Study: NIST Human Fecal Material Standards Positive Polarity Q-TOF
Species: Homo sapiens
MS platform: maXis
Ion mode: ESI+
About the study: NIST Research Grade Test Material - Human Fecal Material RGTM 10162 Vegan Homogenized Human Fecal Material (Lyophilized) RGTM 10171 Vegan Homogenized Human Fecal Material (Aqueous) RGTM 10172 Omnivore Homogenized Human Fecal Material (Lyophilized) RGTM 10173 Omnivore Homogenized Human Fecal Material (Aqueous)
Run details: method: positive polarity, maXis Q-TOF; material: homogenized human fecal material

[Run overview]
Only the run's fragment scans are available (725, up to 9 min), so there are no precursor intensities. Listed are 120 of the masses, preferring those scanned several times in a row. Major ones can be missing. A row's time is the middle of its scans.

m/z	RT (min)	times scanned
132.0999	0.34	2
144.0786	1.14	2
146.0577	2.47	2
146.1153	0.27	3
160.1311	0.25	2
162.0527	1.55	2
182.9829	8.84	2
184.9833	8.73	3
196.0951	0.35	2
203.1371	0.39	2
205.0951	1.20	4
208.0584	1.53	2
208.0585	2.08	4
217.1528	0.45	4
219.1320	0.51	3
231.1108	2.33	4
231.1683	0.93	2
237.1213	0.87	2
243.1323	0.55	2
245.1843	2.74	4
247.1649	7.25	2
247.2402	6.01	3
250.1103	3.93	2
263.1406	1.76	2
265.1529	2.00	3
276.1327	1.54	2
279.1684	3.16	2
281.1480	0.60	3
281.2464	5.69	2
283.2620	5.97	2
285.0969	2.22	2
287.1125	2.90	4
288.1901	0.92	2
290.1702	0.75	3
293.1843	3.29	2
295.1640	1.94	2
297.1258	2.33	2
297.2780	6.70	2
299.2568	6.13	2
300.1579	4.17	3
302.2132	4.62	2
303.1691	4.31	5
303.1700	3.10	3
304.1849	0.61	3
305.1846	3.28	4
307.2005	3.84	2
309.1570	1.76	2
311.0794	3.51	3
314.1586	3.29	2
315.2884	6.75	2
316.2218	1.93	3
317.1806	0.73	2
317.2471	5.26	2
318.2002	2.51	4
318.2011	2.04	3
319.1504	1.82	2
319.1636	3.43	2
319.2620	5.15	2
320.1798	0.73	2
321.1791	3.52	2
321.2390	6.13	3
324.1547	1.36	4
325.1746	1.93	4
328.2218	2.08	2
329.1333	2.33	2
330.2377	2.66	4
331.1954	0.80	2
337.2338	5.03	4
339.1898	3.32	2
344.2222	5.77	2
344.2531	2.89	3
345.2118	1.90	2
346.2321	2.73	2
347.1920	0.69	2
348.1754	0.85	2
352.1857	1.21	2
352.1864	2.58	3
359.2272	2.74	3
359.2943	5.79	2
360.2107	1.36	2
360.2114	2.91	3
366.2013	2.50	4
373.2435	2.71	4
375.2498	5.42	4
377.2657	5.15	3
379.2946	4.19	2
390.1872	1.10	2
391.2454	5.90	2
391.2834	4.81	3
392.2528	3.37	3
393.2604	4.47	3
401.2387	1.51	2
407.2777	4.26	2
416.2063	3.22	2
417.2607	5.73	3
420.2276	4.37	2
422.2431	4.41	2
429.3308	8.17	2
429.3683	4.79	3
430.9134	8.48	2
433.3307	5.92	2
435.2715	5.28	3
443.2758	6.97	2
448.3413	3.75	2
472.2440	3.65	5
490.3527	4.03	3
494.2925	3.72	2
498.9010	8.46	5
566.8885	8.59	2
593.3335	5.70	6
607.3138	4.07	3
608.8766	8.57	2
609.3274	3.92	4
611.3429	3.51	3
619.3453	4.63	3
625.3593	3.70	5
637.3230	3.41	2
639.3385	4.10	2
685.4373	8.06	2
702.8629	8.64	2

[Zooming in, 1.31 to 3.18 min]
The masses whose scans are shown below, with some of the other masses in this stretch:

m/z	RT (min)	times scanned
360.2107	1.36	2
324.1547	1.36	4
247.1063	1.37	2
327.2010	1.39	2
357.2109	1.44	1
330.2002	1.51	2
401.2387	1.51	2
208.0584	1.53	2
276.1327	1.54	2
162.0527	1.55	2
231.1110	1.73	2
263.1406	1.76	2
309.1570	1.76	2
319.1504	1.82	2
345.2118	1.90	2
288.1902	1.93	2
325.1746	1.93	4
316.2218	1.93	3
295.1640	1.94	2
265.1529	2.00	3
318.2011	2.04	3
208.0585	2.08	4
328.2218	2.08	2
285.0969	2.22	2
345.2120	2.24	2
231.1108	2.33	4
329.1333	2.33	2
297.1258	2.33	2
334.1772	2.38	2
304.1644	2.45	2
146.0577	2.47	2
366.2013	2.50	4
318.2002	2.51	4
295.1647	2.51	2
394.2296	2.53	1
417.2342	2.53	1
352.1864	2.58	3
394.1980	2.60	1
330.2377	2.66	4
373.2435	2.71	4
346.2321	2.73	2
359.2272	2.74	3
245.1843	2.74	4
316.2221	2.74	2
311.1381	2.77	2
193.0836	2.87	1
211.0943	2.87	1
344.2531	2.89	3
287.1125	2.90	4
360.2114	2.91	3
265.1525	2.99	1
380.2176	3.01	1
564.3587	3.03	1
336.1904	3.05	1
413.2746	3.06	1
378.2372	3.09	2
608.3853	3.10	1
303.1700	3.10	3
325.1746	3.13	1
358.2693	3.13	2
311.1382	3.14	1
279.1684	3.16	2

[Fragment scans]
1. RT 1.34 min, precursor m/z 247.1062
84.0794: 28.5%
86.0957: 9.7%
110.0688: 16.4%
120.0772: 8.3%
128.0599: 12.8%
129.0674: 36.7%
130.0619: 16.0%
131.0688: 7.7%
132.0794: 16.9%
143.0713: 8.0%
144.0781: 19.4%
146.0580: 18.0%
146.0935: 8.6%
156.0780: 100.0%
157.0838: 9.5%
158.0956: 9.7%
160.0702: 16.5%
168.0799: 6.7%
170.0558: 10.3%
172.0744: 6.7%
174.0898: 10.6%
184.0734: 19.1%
C13H15N2O3+; most likely C13H14N2O3 as [M+H]+. No structure assigned.
Ranked candidates for C13H14N2O3 [M+H]+:
- O=C(O)C1Cc2c([nH]c3ccccc23)C(CO)N1, p=38%
- 3-(2-acetyl-1H-indol-3-yl)-2-aminopropanoic acid, CC(=O)c1[nH]c2ccccc2c1CC(N)C(=O)O, p=4%
- 3-(3-acetylindol-3-yl)-2-aminopropanoic acid, CC(=O)C1(CC(N)C(=O)O)C=Nc2ccccc21, p=3%
- other, p=55%
Peak formulas, by exact mass:
- 174.0898 C11H12NO+ (loss of C2H3NO2)
- 172.0744 C11H10NO+ (loss of C2H5NO2)
- 168.0799 C12H10N+ (loss of CH5NO3)
- 158.0956 C11H12N+ (loss of C2H3NO3)
- 156.0780 C11H10N+ (loss of C2H5NO3)
- 146.0580 C9H8NO+
- 144.0781 C10H10N+
- 132.0794 C9H10N+
- 131.0688 C6H11O3+
- 129.0674 C10H9+
- 128.0599 C10H8+•
- 84.0794 C5H10N+

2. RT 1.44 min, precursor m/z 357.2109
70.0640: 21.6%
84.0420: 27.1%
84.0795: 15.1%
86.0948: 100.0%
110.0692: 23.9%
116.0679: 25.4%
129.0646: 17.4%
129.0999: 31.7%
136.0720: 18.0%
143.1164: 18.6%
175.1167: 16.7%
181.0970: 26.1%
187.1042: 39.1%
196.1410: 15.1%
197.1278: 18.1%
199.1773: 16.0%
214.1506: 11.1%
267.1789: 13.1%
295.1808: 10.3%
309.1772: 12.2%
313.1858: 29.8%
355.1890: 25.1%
Low-mass fragments fit 86.0948 C5H12N+, 84.0795 C5H10N+, 70.0640 C4H8N+. Possible markers: 86.0948 (leucine or isoleucine immonium), 84.0795 (lysine or pipecolate immonium), 70.0640 (proline immonium).

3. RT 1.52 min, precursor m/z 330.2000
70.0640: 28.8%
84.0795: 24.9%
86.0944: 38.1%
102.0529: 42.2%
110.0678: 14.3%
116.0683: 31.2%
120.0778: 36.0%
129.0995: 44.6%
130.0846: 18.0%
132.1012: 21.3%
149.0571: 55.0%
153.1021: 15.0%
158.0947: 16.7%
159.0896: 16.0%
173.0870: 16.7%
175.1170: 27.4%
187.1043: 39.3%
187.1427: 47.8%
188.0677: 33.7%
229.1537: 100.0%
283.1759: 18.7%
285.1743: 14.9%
C15H28N3O5+; most likely C15H27N3O5 as [M+H]+. No structure assigned.
Peak formulas, by exact mass:
- 229.1537 C11H21N2O3+
- 187.1427 C9H19N2O2+
- 159.0896 C10H11N2+
- 158.0947 C11H12N+
- 149.0571 C9H9O2+
- 132.1012 C6H14NO2+
- 130.0846 C6H12NO2+
- 116.0683 C5H10NO2+
- 102.0529 C4H8NO2+
- 86.0944 C5H12N+
- 84.0795 C5H10N+
- 70.0640 C4H8N+

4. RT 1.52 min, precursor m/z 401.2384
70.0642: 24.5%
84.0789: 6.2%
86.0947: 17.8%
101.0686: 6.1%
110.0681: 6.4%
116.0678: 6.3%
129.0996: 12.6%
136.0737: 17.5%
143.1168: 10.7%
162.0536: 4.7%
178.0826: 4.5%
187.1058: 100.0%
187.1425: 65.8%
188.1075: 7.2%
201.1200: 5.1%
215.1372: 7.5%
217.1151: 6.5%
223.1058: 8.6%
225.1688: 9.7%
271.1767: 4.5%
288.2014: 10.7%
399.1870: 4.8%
C18H33N4O6+; most likely C18H32N4O6 as [M+H]+. No structure assigned.
Peak formulas, by exact mass:
- 271.1767 C17H23N2O+
- 225.1688 C11H21N4O+
- 223.1058 C11H15N2O3+
- 217.1151 C9H17N2O4+
- 215.1372 C10H19N2O3+
- 201.1200 C9H17N2O3+
- 187.1425 C9H19N2O2+
- 187.1058 C8H15N2O3+
- 162.0536 C9H8NO2+
- 143.1168 C7H15N2O+
- 136.0737 C8H10NO+
- 86.0947 C5H12N+
- 84.0789 C5H10N+
- 70.0642 C4H8N+

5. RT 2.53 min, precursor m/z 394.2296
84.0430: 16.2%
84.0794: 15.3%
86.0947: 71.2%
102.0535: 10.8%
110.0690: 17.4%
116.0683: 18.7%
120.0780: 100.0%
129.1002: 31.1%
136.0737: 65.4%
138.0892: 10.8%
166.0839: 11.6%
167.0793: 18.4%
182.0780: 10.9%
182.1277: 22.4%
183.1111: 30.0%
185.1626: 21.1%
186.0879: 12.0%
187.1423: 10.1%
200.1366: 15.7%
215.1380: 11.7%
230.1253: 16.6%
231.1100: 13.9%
Best ion formula, uncertain: C20H32N3O5+.
Peak formulas, by exact mass:
- 231.1100 C13H15N2O2+
- 230.1253 C13H16N3O+
- 215.1380 C10H19N2O3+
- 200.1366 C9H18N3O2+
- 187.1423 C9H19N2O2+
- 185.1626 C10H21N2O+
- 183.1111 C9H15N2O2+
- 182.1277 C9H16N3O+
- 182.0780 C9H12NO3+
- 167.0793 C8H11N2O2+
- 166.0839 C9H12NO2+
- 138.0892 C8H12NO+
- 136.0737 C8H10NO+
- 129.1002 C6H13N2O+
- 116.0683 C5H10NO2+
- 110.0690 C5H8N3+
- 102.0535 C4H8NO2+
- 86.0947 C5H12N+
- 84.0794 C5H10N+
- 84.0430 C4H6NO+

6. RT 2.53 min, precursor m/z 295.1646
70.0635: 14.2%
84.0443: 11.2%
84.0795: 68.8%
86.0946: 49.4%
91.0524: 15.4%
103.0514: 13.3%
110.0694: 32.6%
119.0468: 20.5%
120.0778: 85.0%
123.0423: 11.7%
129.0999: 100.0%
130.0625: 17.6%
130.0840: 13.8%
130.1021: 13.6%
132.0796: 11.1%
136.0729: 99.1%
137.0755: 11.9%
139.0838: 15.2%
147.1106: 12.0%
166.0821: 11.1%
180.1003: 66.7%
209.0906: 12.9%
Tentatively H-Tyr-Leu-OH, CC(C)CC(NC(=O)C(N)Cc1ccc(O)cc1)C(=O)O or a related isomer (C15H22N2O4, [M+H]+).
Peak formulas, by exact mass:
- 209.0906 C10H13N2O3+ (loss of C5H10O)
- 180.1003 C10H14NO2+
- 147.1106 C6H15N2O2+
- 132.0796 C9H10N+
- 130.0840 C6H12NO2+
- 129.0999 C6H13N2O+
- 123.0423 C7H7O2+
- 119.0468 C8H7O+
- 91.0524 C7H7+
- 86.0946 C5H12N+
- 84.0795 C5H10N+
- 84.0443 C4H6NO+
- 70.0635 C4H8N+

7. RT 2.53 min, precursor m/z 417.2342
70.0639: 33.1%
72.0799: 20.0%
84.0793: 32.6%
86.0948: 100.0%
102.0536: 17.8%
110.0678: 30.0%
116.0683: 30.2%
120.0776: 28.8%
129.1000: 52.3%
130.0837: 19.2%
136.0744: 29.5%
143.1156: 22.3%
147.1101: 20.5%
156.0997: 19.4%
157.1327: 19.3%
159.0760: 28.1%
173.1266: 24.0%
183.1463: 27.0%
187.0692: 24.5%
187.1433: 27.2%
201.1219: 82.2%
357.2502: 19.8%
C18H33N4O7+; most likely C18H32N4O7 as [M+H]+. No structure assigned. A better scan would help confirm this.
Peak formulas, by exact mass:
- 201.1219 C9H17N2O3+
- 187.1433 C9H19N2O2+
- 187.0692 C7H11N2O4+
- 183.1463 C10H19N2O+
- 173.1266 C8H17N2O2+
- 157.1327 C8H17N2O+
- 156.0997 C8H14NO2+
- 147.1101 C6H15N2O2+
- 143.1156 C7H15N2O+
- 136.0744 C8H10NO+
- 129.1000 C6H13N2O+
- 102.0536 C4H8NO2+
- 86.0948 C5H12N+
- 84.0793 C5H10N+
- 72.0799 C4H10N+
- 70.0639 C4H8N+

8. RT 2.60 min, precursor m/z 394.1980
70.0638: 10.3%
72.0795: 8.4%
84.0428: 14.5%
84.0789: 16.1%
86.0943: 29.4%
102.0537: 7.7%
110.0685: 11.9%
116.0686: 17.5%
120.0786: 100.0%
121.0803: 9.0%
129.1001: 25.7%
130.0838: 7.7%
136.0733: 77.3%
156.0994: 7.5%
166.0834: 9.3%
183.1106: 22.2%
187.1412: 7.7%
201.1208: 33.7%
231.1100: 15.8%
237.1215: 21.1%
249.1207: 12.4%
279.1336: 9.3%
Glu-Val-Phe, CC(C)C(NC(=O)C(N)CCC(=O)O)C(=O)NC(Cc1ccccc1)C(=O)O or a close isomer (C19H27N3O6, [M+H]+).
Ranked candidates for C19H27N3O6 [M+H]+:
- Glu-Val-Phe, CC(C)C(NC(=O)C(N)CCC(=O)O)C(=O)NC(Cc1ccccc1)C(=O)O, p=9%
- Glu-Phe-Val, CC(C)C(NC(=O)C(Cc1ccccc1)NC(=O)C(N)CCC(=O)O)C(=O)O, p=9%
- other, p=82%
Peak formulas, by exact mass:
- 249.1207 C13H17N2O3+
- 237.1215 C12H17N2O3+
- 231.1100 C13H15N2O2+
- 201.1208 C9H17N2O3+
- 187.1412 C9H19N2O2+
- 183.1106 C9H15N2O2+
- 166.0834 C9H12NO2+
- 156.0994 C8H14NO2+
- 136.0733 C8H10NO+
- 130.0838 C6H12NO2+
- 129.1001 C6H13N2O+
- 116.0686 C5H10NO2+
- 102.0537 C4H8NO2+
- 84.0789 C5H10N+
- 84.0428 C4H6NO+
- 72.0795 C4H10N+
- 70.0638 C4H8N+

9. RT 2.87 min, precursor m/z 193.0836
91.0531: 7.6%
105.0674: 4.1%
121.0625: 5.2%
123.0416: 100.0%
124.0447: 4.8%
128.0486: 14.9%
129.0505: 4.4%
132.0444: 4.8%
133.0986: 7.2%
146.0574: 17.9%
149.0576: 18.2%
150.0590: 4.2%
Ion formula C11H13O3+; adduct and structure open.
Peak formulas, by exact mass:
- 149.0576 C9H9O2+ (loss of C2H4O)
- 123.0416 C7H7O2+ (loss of C4H6O)
- 121.0625 C8H9O+ (loss of C3H4O2)
- 91.0531 C7H7+

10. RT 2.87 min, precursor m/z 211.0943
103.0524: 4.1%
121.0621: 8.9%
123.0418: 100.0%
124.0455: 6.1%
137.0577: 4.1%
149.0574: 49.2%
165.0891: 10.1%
Tentatively O=C(O)CCCCc1cc(O)cc(O)c1 (C11H14O4, [M+H]+).
Ranked candidates for C11H14O4 [M+H]+:
- O=C(O)CCCCc1cc(O)cc(O)c1, p=59%
- 5-34DiHydroxyPhenylValeric acid, O=C(O)CCCCc1ccc(O)c(O)c1, p=6%
- other, p=35%
Peak formulas, by exact mass:
- 165.0891 C10H13O2+ (loss of CH2O2)
- 149.0574 C9H9O2+ (loss of C2H6O2)
- 137.0577 C8H9O2+ (loss of C3H6O2)
- 123.0418 C7H7O2+ (loss of C4H8O2)
- 103.0524 C8H7+

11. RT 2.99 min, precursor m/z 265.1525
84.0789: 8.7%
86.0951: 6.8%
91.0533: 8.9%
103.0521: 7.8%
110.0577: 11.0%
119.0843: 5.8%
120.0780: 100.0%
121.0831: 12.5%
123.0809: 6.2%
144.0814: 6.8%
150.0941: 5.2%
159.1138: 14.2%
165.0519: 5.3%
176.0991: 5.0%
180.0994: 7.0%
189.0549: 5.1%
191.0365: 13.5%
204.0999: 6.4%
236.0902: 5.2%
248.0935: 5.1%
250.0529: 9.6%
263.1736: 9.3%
Ion formula C14H21N2O3+; adduct and structure open. A better scan would help confirm this.

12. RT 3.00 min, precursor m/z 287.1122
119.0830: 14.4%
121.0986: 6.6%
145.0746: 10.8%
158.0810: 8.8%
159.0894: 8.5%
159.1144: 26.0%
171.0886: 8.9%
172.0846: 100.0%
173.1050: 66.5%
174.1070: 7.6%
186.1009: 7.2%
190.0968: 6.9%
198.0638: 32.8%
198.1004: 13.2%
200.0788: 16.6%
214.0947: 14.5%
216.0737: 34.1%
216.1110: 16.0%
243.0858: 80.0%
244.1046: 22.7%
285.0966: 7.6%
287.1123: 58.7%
[M+H]+ of C14H14N4O3, probably 10-(2-hydroxyethyl)-7,8-dimethylbenzo[g]pteridine-2,4-dione, Cc1cc2nc3c(=O)[nH]c(=O)nc-3n(CCO)c2cc1C. Class: Pteridines and derivatives.
Ranked candidates for C14H14N4O3 [M+H]+:
- 10-(2-hydroxyethyl)-7,8-dimethylbenzo[g]pteridine-2,4-dione, Cc1cc2nc3c(=O)[nH]c(=O)nc-3n(CCO)c2cc1C, p=75%
- other, p=25%
Peak formulas, by exact mass:
- 287.1123 C14H15N4O3+ (precursor)
- 244.1046 C13H14N3O2+ (loss of HNCO)
- 243.0858 C12H11N4O2+ (loss of C2H4O)
- 216.1110 C12H14N3O+ (loss of C2HNO2)
- 216.0737 C11H10N3O2+ (loss of C3H5NO)
- 214.0947 C12H12N3O+ (loss of C2H3NO2)
- 200.0788 C11H10N3O+ (loss of C3H5NO2)
- 198.1004 C12H12N3+ (loss of C2H3NO3)
- 198.0638 C11H8N3O+ (loss of C3H7NO2)
- 186.1009 C11H12N3+
- 173.1050 C11H13N2+
- 172.0846 C10H10N3+
- 171.0886 C11H11N2+
- 159.1144 C12H15+
- 159.0894 C10H11N2+
- 145.0746 C9H9N2+

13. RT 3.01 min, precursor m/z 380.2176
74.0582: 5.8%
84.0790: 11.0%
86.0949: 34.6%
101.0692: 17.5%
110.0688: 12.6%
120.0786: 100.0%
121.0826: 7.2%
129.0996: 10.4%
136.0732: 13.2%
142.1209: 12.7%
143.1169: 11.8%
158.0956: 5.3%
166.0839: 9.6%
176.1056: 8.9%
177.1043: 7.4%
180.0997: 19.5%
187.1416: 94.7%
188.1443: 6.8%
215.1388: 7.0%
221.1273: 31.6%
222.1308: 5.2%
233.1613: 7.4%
Tentatively Thr-Leu-Phe, CC(C)CC(NC(=O)C(N)C(C)O)C(=O)NC(Cc1ccccc1)C(=O)O or a related isomer (C19H29N3O5, [M+H]+).
Ranked candidates for C19H29N3O5 [M+H]+:
- Thr-Leu-Phe, CC(C)CC(NC(=O)C(N)C(C)O)C(=O)NC(Cc1ccccc1)C(=O)O, p=9%
- Thr-Phe-Leu, CC(C)CC(NC(=O)C(Cc1ccccc1)NC(=O)C(N)C(C)O)C(=O)O, p=6%
- Thr-Phe-Ile, CCC(C)C(NC(=O)C(Cc1ccccc1)NC(=O)C(N)C(C)O)C(=O)O, p=4%
- Thr-Ile-Phe, CCC(C)C(NC(=O)C(N)C(C)O)C(=O)NC(Cc1ccccc1)C(=O)O, p=4%
- other, p=77%
Peak formulas, by exact mass:
- 233.1613 C14H21N2O+
- 221.1273 C12H17N2O2+
- 187.1416 C9H19N2O2+
- 180.0997 C10H14NO2+
- 176.1056 C11H14NO+
- 166.0839 C9H12NO2+
- 158.0956 C11H12N+
- 143.1169 C7H15N2O+
- 142.1209 C8H16NO+
- 136.0732 C8H10NO+
- 101.0692 C4H9N2O+
- 86.0949 C5H12N+
- 84.0790 C5H10N+
- 74.0582 C3H8NO+

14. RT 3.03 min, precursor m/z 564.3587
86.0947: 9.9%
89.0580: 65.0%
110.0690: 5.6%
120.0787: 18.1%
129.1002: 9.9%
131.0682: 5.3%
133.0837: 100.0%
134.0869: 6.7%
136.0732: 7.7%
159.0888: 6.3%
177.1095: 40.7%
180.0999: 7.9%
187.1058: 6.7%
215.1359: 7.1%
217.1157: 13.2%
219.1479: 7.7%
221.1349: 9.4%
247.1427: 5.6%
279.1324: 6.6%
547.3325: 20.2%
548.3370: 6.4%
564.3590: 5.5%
[M+NH4]+ of C24H50O13, probably dodecaethylene glycol, OCCOCCOCCOCCOCCOCCOCCOCCOCCOCCOCCOCCO. Class: Organooxygen compounds.
Ranked candidates for C24H50O13 [M+NH4]+:
- dodecaethylene glycol, OCCOCCOCCOCCOCCOCCOCCOCCOCCOCCOCCOCCO, p=79%
- other, p=21%
Peak formulas, by exact mass:
- 564.3590 C24H54NO13+ (precursor)
- 221.1349 C10H21O5+ from *CCOCCOCCOCCOCCO
- 180.0999 C10H14NO2+
- 177.1095 C8H17O4+ from *CCOCCOCCOCCO
- 133.0837 C6H13O3+ from *CCOCCOCCO
- 131.0682 C6H11O3+
- 89.0580 C4H9O2+ from *CCOCCO

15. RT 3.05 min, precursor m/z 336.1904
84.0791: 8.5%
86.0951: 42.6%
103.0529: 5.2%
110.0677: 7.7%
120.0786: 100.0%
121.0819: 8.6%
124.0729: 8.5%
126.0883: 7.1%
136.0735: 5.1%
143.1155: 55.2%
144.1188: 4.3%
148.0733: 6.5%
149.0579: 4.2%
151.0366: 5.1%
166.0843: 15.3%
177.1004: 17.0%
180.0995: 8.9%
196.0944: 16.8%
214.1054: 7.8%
Tentatively Gly-Leu-Phe, CC(C)CC(NC(=O)CN)C(=O)NC(Cc1ccccc1)C(=O)O or a related isomer (C17H25N3O4, [M+H]+).
Ranked candidates for C17H25N3O4 [M+H]+:
- Gly-Leu-Phe, CC(C)CC(NC(=O)CN)C(=O)NC(Cc1ccccc1)C(=O)O, p=28%
- Gly-Phe-Leu, CC(C)CC(NC(=O)C(Cc1ccccc1)NC(=O)CN)C(=O)O, p=5%
- Gly-Phe-Ile, CCC(C)C(NC(=O)C(Cc1ccccc1)NC(=O)CN)C(=O)O, p=5%
- Gly-Ile-Phe, CCC(C)C(NC(=O)CN)C(=O)NC(Cc1ccccc1)C(=O)O, p=5%
- other, p=57%
Peak formulas, by exact mass:
- 214.1054 C10H16NO4+
- 196.0944 C10H14NO3+
- 180.0995 C10H14NO2+
- 177.1004 C10H13N2O+
- 166.0843 C9H12NO2+
- 151.0366 C8H7O3+
- 149.0579 C9H9O2+
- 148.0733 C9H10NO+
- 143.1155 C7H15N2O+
- 136.0735 C8H10NO+
- 103.0529 C8H7+
- 86.0951 C5H12N+
- 84.0791 C5H10N+

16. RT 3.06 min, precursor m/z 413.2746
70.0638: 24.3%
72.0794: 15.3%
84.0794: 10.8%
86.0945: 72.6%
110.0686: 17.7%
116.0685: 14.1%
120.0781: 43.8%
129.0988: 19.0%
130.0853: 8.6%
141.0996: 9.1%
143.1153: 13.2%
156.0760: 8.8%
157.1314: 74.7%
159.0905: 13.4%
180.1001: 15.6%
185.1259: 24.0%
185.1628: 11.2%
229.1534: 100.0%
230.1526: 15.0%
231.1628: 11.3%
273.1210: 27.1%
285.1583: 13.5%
C20H37N4O5+; most likely C20H36N4O5 as [M+H]+. No structure assigned.
Peak formulas, by exact mass:
- 285.1583 C17H21N2O2+
- 229.1534 C11H21N2O3+
- 185.1628 C10H21N2O+
- 185.1259 C9H17N2O2+
- 180.1001 C10H14NO2+
- 159.0905 C10H11N2+
- 157.1314 C8H17N2O+
- 156.0760 C6H10N3O2+
- 143.1153 C7H15N2O+
- 141.0996 C7H13N2O+
- 130.0853 C6H12NO2+
- 116.0685 C5H10NO2+
- 86.0945 C5H12N+
- 84.0794 C5H10N+
- 72.0794 C4H10N+
- 70.0638 C4H8N+

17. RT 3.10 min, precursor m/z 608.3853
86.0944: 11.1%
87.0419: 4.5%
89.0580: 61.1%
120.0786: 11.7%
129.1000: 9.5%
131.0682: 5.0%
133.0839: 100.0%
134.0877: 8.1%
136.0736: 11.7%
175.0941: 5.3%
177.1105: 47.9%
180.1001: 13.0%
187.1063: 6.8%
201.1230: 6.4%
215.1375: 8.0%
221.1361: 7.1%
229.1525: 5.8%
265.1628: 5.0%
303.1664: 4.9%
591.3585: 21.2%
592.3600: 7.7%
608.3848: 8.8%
Ion formula C26H58NO14+; adduct and structure open. Class: Organooxygen compounds.
Peak formulas, by exact mass:
- 608.3848 C26H58NO14+ (precursor)
- 265.1628 C12H25O6+
- 221.1361 C10H21O5+
- 180.1001 C10H14NO2+
- 177.1105 C8H17O4+
- 175.0941 C8H15O4+
- 133.0839 C6H13O3+
- 131.0682 C6H11O3+
- 89.0580 C4H9O2+

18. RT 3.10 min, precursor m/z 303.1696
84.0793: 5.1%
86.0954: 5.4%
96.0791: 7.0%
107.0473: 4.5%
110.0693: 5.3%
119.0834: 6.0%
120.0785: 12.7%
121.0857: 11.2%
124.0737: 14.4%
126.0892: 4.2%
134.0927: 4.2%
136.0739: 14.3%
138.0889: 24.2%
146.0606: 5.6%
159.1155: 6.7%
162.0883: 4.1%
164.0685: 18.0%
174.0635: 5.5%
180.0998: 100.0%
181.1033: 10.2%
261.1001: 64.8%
Best ion formula, uncertain: C17H23N2O3+. A better scan would help confirm this.
Peak formulas, by exact mass:
- 180.0998 C10H14NO2+
- 164.0685 C9H10NO2+
- 159.1155 C12H15+
- 138.0889 C8H12NO+
- 136.0739 C8H10NO+
- 126.0892 C7H12NO+
- 124.0737 C7H10NO+
- 121.0857 C5H13O3+
- 119.0834 C9H11+
- 107.0473 C7H7O+
- 96.0791 C6H10N+
- 86.0954 C5H12N+
- 84.0793 C5H10N+

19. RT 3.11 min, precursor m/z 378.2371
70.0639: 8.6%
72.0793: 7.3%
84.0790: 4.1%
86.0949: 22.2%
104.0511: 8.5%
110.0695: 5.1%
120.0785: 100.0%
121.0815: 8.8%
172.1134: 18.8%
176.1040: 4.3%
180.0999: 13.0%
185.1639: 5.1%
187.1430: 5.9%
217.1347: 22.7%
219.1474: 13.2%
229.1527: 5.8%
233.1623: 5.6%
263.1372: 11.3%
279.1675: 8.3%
C20H32N3O4+; most likely C20H31N3O4 as [M+H]+. No structure assigned. A better scan would help confirm this.
Ranked candidates for C20H31N3O4 [M+H]+:
- Val-Leu-Phe, CC(C)CC(NC(=O)C(N)C(C)C)C(=O)NC(Cc1ccccc1)C(=O)O, p=17%
- Val-Ile-Phe, CCC(C)C(NC(=O)C(N)C(C)C)C(=O)NC(Cc1ccccc1)C(=O)O, p=7%
- other, p=76%
Peak formulas, by exact mass:
- 279.1675 C15H23N2O3+ (loss of C5H9NO)
- 263.1372 C14H19N2O3+
- 233.1623 C14H21N2O+
- 229.1527 C11H21N2O3+
- 219.1474 C13H19N2O+
- 187.1430 C9H19N2O2+
- 185.1639 C10H21N2O+
- 180.0999 C10H14NO2+
- 176.1040 C11H14NO+
- 110.0695 C5H8N3+
- 86.0949 C5H12N+
- 84.0790 C5H10N+
- 72.0793 C4H10N+
- 70.0639 C4H8N+

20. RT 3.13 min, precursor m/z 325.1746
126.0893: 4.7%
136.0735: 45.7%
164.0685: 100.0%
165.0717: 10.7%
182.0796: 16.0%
Best ion formula, uncertain: C16H25N2O5+. This spectrum alone may not be enough to confirm it.
Peak formulas, by exact mass:
- 182.0796 C9H12NO3+
- 164.0685 C9H10NO2+
- 136.0735 C8H10NO+
- 126.0893 C7H12NO+

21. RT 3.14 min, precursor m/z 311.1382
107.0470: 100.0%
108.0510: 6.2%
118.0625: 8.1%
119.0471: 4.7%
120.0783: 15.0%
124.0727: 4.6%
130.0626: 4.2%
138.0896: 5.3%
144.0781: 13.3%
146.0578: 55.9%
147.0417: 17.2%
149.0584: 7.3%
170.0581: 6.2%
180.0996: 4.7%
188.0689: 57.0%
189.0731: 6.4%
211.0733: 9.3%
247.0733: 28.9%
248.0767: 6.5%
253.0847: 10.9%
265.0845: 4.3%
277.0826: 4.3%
Tentatively O=C(O)C(Cc1c[nH]c2ccccc12)NCc1ccc(O)cc1 or a related isomer (C18H18N2O3, [M+H]+).
Ranked candidates for C18H18N2O3 [M+H]+:
- O=C(O)C(Cc1c[nH]c2ccccc12)NCc1ccc(O)cc1, p=9%
- O=C(O)C(Cc1c[nH]c2ccccc12)NCc1ccccc1O, p=9%
- other, p=82%
Peak formulas, by exact mass:
- 265.0845 C17H13O3+ (loss of CH6N2)
- 253.0847 C16H13O3+ (loss of C2H6N2)
- 247.0733 C17H11O2+
- 211.0733 C14H11O2+
- 188.0689 C11H10NO2+
- 180.0996 C10H14NO2+
- 170.0581 C11H8NO+
- 149.0584 C9H9O2+
- 147.0417 C9H7O2+
- 146.0578 C9H8NO+
- 138.0896 C8H12NO+
- 119.0471 C8H7O+
- 107.0470 C7H7O+

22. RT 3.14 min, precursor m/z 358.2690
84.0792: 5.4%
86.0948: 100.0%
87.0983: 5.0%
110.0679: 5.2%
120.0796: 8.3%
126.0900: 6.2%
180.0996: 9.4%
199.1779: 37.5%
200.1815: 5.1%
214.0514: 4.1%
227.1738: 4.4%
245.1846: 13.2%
C18H36N3O4+; most likely C18H35N3O4 as [M+H]+. No structure assigned.
Ranked candidates for C18H35N3O4 [M+H]+:
- Leu-leu-leu, CC(C)CC(N)C(=O)NC(CC(C)C)C(=O)NC(CC(C)C)C(=O)O, p=15%
- Ile-Ile-Ile, CCC(C)C(N)C(=O)NC(C(=O)NC(C(=O)O)C(C)CC)C(C)CC, p=4%
- other, p=81%
Peak formulas, by exact mass:
- 245.1846 C12H25N2O3+
- 227.1738 C12H23N2O2+
- 199.1779 C11H23N2O+
- 180.0996 C10H14NO2+
- 126.0900 C7H12NO+
- 86.0948 C5H12N+
- 84.0792 C5H10N+

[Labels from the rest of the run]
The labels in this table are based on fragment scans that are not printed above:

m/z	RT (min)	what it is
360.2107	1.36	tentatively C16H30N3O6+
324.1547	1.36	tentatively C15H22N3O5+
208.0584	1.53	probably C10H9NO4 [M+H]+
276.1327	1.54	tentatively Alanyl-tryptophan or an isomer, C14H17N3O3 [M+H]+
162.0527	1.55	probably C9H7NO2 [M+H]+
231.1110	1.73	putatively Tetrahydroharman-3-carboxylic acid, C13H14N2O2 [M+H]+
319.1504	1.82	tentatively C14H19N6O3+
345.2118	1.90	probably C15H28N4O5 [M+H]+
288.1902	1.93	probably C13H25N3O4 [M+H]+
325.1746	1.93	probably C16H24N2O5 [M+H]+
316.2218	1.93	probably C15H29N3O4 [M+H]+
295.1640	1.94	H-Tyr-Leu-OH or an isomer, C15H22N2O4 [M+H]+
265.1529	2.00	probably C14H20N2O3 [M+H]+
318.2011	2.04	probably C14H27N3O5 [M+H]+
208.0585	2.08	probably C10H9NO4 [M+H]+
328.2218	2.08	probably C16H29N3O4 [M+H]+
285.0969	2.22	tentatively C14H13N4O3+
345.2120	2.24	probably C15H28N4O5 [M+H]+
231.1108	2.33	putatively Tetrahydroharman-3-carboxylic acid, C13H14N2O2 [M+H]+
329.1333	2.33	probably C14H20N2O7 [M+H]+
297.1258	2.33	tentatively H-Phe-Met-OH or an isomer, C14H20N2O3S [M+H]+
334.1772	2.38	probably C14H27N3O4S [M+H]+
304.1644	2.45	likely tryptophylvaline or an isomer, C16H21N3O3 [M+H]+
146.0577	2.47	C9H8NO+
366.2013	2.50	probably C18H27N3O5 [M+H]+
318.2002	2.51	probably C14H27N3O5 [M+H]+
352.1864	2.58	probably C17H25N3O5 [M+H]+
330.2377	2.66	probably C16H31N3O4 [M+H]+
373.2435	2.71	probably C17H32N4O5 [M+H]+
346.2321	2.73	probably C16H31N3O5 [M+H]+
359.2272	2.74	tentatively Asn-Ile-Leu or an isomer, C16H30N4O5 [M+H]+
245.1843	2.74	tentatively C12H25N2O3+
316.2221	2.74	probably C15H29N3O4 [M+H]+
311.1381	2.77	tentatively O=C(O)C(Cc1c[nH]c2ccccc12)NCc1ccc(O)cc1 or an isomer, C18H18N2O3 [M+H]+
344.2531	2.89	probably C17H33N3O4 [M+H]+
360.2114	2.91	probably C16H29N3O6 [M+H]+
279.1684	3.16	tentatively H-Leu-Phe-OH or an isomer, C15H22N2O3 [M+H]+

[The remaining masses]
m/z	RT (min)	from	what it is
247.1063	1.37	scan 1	probably C13H14N2O3 [M+H]+
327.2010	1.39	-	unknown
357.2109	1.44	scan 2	unknown
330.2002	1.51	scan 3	probably C15H27N3O5 [M+H]+
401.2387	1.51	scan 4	probably C18H32N4O6 [M+H]+
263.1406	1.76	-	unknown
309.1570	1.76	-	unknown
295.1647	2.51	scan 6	tentatively H-Tyr-Leu-OH or an isomer, C15H22N2O4 [M+H]+
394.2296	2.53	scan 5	tentatively C20H32N3O5+
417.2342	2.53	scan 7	probably C18H32N4O7 [M+H]+
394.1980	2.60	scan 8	Glu-Val-Phe or an isomer, C19H27N3O6 [M+H]+
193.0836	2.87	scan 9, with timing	probably [M+H-H2O]+ of the molecule that gives 211.0943 (tentatively O=C(O)CCCCc1cc(O)cc(O)c1)
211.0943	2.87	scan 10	tentatively O=C(O)CCCCc1cc(O)cc(O)c1, C11H14O4 [M+H]+
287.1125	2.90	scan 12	likely 10-(2-hydroxyethyl)-7,8-dimethylbenzo[g]pteridine-2,4-dione, C14H14N4O3 [M+H]+
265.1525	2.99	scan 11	probably C14H21N2O3+
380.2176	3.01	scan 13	tentatively Thr-Leu-Phe or an isomer, C19H29N3O5 [M+H]+
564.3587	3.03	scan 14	likely dodecaethylene glycol, C24H50O13 [M+NH4]+, usually a lab contaminant
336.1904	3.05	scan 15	tentatively Gly-Leu-Phe or an isomer, C17H25N3O4 [M+H]+
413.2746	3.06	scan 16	probably C20H36N4O5 [M+H]+
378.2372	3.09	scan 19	probably C20H31N3O4 [M+H]+
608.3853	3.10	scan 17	C26H58NO14+
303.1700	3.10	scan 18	tentatively C17H23N2O3+
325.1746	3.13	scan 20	tentatively C16H25N2O5+
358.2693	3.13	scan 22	probably C18H35N3O4 [M+H]+
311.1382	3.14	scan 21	tentatively O=C(O)C(Cc1c[nH]c2ccccc12)NCc1ccc(O)cc1 or an isomer, C18H18N2O3 [M+H]+

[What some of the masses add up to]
- At 2.87 min, 2 masses probably come from one molecule, tentatively O=C(O)CCCCc1cc(O)cc(O)c1 (C11H14O4): 211.0943 [M+H]+ and 193.0836 [M+H-H2O]+.